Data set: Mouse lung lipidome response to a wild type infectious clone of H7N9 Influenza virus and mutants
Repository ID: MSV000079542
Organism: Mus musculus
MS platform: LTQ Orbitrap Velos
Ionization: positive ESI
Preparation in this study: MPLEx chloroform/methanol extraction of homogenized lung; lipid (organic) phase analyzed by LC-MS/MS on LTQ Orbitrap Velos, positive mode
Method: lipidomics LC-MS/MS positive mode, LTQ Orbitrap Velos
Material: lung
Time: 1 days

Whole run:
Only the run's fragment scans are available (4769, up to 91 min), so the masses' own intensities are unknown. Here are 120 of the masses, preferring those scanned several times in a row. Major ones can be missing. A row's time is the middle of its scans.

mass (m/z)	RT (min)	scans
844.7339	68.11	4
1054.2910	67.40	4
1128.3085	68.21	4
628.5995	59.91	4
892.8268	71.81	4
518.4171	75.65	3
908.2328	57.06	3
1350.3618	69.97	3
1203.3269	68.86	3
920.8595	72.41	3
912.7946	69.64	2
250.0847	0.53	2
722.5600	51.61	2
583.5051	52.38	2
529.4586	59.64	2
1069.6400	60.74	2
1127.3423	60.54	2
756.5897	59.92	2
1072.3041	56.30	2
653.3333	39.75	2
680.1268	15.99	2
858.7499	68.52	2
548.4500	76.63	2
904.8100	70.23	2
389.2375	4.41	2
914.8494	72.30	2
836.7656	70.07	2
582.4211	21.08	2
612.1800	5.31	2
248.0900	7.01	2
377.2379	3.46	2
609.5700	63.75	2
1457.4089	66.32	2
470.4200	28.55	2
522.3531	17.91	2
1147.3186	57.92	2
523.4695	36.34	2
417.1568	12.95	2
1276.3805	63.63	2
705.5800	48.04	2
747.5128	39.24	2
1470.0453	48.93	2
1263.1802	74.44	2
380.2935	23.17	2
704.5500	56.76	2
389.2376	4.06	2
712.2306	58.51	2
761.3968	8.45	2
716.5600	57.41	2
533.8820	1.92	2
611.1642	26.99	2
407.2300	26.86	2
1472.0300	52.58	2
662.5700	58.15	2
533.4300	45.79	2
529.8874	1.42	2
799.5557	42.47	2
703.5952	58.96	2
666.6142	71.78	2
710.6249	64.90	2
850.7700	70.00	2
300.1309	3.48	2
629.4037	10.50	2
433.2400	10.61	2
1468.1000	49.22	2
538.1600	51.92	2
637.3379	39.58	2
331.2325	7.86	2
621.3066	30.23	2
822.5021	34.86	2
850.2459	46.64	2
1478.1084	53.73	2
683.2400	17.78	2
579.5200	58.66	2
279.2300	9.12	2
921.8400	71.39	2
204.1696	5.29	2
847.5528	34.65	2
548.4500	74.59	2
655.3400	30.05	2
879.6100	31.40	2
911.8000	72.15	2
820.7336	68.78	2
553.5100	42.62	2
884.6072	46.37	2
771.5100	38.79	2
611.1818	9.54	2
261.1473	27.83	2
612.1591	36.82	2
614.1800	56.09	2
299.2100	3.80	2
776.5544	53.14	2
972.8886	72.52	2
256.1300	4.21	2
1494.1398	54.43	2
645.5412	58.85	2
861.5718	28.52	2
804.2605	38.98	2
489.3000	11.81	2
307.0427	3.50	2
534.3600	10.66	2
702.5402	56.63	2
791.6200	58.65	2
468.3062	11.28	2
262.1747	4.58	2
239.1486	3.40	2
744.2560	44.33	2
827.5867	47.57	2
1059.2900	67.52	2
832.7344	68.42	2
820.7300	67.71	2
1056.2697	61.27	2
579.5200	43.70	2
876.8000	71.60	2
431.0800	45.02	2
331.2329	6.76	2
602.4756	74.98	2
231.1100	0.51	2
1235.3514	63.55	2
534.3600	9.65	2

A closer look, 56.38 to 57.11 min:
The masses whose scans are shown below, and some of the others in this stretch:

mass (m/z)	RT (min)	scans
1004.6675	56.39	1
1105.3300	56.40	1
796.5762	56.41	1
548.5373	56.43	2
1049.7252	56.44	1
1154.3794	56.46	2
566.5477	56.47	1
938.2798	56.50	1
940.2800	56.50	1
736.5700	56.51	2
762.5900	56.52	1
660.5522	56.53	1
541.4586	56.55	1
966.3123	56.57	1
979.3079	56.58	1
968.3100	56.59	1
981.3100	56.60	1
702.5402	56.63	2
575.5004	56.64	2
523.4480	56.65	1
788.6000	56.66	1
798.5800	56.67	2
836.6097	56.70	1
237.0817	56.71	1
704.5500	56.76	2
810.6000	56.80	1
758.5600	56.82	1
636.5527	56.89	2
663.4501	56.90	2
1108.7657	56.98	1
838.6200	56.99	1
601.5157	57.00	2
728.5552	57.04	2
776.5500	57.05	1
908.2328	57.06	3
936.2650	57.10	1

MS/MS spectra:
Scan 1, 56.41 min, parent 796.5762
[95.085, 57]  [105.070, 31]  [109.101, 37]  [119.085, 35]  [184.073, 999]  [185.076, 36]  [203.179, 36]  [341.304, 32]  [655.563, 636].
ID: Composition C45H83NO8P+; not identified further. (p = 0.99). Class: Glycerophospholipids.
Peak assignments: 655.563 C43H75O4+; 184.073 C5H15NO4P+; 95.085 C7H11+

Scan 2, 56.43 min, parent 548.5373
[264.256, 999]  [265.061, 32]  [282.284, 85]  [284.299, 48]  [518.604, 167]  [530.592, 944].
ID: Composition C36H70NO2+; not identified further. This scan alone may not settle the call. Some main peaks are unassigned, so the spectrum may be mixed.

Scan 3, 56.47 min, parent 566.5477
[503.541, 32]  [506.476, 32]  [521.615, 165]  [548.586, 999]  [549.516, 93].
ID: Tentative composition C36H72NO3+.

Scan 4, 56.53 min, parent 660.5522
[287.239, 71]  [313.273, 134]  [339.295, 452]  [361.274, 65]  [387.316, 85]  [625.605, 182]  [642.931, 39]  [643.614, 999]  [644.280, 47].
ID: Composition C41H74NO5+; not identified further. This scan alone may not settle the call. Some main peaks are unassigned, so the spectrum may be mixed.

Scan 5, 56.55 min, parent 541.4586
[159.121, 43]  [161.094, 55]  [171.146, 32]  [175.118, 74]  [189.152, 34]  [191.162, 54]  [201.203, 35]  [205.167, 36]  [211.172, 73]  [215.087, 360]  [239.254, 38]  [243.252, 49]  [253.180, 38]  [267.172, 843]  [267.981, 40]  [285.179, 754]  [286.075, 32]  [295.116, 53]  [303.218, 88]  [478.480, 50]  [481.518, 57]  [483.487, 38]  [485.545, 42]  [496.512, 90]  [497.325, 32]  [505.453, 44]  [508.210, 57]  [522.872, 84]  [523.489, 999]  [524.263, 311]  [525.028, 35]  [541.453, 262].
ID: Composition C36H61O3+; not identified further. This scan alone may not settle the call. Some main peaks are unassigned, so the spectrum may be mixed.

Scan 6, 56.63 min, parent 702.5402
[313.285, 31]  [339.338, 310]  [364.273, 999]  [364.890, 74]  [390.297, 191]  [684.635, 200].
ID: Tentative composition C39H77NO7P+. (p = 0.82) Class: Glycerophospholipids. This scan alone may not settle the call.

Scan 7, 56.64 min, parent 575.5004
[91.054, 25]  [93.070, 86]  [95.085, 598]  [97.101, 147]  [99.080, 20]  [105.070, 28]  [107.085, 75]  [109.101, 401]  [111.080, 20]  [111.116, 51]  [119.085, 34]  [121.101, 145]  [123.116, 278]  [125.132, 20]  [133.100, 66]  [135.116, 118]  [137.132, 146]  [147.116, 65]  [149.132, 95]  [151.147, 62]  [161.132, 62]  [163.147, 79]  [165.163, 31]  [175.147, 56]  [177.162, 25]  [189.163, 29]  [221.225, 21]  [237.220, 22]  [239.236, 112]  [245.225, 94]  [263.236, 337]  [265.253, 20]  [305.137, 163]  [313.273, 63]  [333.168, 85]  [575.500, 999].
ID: Likely formula C37H68O5 ([M+H-H2O]+, ion C37H67O4+). (p = 0.95). Class: Glycerolipids.
Peak assignments: 575.500 precursor; 313.273 C19H37O3+; 263.236 C18H31O+; 245.225 C18H29+; 239.236 C16H31O+; 189.163 C14H21+; 177.162 C13H21+; 175.147 C13H19+; 165.163 C12H21+; 163.147 C12H19+; 161.132 C12H17+; 151.147 C11H19+; 149.132 C11H17+; 147.116 C11H15+; 137.132 C10H17+; 135.116 C10H15+; 133.100 C10H13+; 123.116 C9H15+; 121.101 C9H13+; 119.085 C9H11+; 111.116 C8H15+; 109.101 C8H13+; 107.085 C8H11+; 105.070 C8H9+; 97.101 C7H13+; 95.085 C7H11+; 93.070 C7H9+; 91.054 C7H7+

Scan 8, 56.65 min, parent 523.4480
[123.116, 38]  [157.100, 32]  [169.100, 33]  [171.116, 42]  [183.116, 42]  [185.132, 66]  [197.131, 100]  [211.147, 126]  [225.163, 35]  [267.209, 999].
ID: Composition C36H59O2+; not identified further. (p = 0.96).
Peak assignments: 267.209 C20H27+; 211.147 C16H19+; 197.131 C15H17+; 185.132 C14H17+; 183.116 C14H15+; 171.116 C13H15+

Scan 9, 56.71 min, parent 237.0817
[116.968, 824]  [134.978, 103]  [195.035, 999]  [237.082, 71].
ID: Reads as inorganic or metal-containing ion. (p = 0.93)

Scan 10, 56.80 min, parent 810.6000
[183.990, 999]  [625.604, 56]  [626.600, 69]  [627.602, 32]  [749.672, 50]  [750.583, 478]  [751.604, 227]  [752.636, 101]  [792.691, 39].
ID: Tentative composition C46H85NO8P+. Some main peaks are unassigned, so the spectrum may be mixed.

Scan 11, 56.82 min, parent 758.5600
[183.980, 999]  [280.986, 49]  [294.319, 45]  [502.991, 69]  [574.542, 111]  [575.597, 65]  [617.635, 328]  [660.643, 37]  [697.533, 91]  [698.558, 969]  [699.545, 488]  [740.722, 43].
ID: Tentative composition C40H82NNaO8P+. Another ion of the same compound would help confirm this.

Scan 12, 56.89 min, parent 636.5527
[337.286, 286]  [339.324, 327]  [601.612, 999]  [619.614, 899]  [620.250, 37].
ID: Composition C39H74NO5+; not identified further. This scan alone may not settle the call. Some main peaks are unassigned, so the spectrum may be mixed.

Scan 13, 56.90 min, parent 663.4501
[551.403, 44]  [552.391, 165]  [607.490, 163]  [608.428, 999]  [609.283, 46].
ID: Composition C42H64O4P+; not identified further. This scan alone may not settle the call.

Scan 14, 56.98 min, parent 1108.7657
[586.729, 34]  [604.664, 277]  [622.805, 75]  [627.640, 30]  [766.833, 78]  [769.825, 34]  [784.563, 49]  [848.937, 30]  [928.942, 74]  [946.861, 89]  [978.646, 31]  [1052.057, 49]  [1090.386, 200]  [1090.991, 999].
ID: Tentative composition C58H110NO18+. This scan alone may not settle the call. Some main peaks are unassigned, so the spectrum may be mixed.

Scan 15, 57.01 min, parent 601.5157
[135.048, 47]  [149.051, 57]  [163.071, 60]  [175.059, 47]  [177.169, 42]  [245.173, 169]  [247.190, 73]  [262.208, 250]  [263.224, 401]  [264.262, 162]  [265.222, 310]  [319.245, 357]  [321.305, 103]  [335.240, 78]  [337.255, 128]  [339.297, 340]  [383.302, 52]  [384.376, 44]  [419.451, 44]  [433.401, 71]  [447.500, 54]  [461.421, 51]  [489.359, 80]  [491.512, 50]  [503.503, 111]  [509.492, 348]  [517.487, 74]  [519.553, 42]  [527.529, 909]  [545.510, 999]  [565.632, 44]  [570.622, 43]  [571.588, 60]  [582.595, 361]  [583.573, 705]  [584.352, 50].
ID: Tentative composition C39H69O4+. This scan alone may not settle the call. Some main peaks are unassigned, so the spectrum may be mixed.

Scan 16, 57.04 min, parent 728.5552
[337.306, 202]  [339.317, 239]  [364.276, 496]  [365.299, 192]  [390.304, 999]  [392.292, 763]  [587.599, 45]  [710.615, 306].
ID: Tentative composition C41H79NO7P+. (p = 0.79) Class: Glycerophospholipids.

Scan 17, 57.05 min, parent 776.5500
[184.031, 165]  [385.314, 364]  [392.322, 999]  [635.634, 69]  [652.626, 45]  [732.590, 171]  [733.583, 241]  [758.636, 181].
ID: Tentative composition C45H79NO7P+. This scan alone may not settle the call.

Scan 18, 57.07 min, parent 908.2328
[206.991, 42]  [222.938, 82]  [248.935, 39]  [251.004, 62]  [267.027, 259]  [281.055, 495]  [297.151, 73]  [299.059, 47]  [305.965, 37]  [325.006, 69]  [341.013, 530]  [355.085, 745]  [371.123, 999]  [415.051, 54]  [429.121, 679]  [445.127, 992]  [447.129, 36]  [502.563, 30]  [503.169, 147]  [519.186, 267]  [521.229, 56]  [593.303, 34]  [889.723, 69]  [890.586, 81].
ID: Reads as siloxane background ion. This scan alone may not settle the call. (p = 0.93)

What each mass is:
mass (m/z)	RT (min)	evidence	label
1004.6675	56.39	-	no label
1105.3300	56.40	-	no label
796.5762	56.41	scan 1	C45H83NO8P+
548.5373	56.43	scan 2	probably C36H70NO2+ (the spectrum may be mixed)
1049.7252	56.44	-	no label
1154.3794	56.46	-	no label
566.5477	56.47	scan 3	tentatively C36H72NO3+
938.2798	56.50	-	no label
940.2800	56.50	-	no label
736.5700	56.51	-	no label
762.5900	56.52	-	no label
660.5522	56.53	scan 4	probably C41H74NO5+ (the spectrum may be mixed)
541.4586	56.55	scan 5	probably C36H61O3+ (the spectrum may be mixed)
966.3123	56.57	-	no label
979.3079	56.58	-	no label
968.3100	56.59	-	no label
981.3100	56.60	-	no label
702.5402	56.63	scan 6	tentatively C39H77NO7P+
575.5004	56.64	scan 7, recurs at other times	probably C37H68O5 [M+H-H2O]+ (perhaps background, or a peak's tail)
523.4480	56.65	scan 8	C36H59O2+
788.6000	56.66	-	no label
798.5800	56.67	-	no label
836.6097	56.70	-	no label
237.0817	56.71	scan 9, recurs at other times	probably an inorganic or metal-containing ion (perhaps background, or a peak's tail)
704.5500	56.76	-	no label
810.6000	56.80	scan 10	tentatively C46H85NO8P+ (the spectrum may be mixed)
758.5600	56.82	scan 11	tentatively C40H82NNaO8P+
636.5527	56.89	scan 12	probably C39H74NO5+ (the spectrum may be mixed)
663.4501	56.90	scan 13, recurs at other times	probably C42H64O4P+ (perhaps background, or a peak's tail)
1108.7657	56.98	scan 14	tentatively C58H110NO18+ (the spectrum may be mixed)
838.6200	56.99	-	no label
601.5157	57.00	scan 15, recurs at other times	tentatively C39H69O4+ (the spectrum may be mixed) (perhaps background, or a peak's tail)
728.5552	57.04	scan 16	tentatively C41H79NO7P+
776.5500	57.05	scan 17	tentatively C45H79NO7P+
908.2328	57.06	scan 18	probably a siloxane background ion
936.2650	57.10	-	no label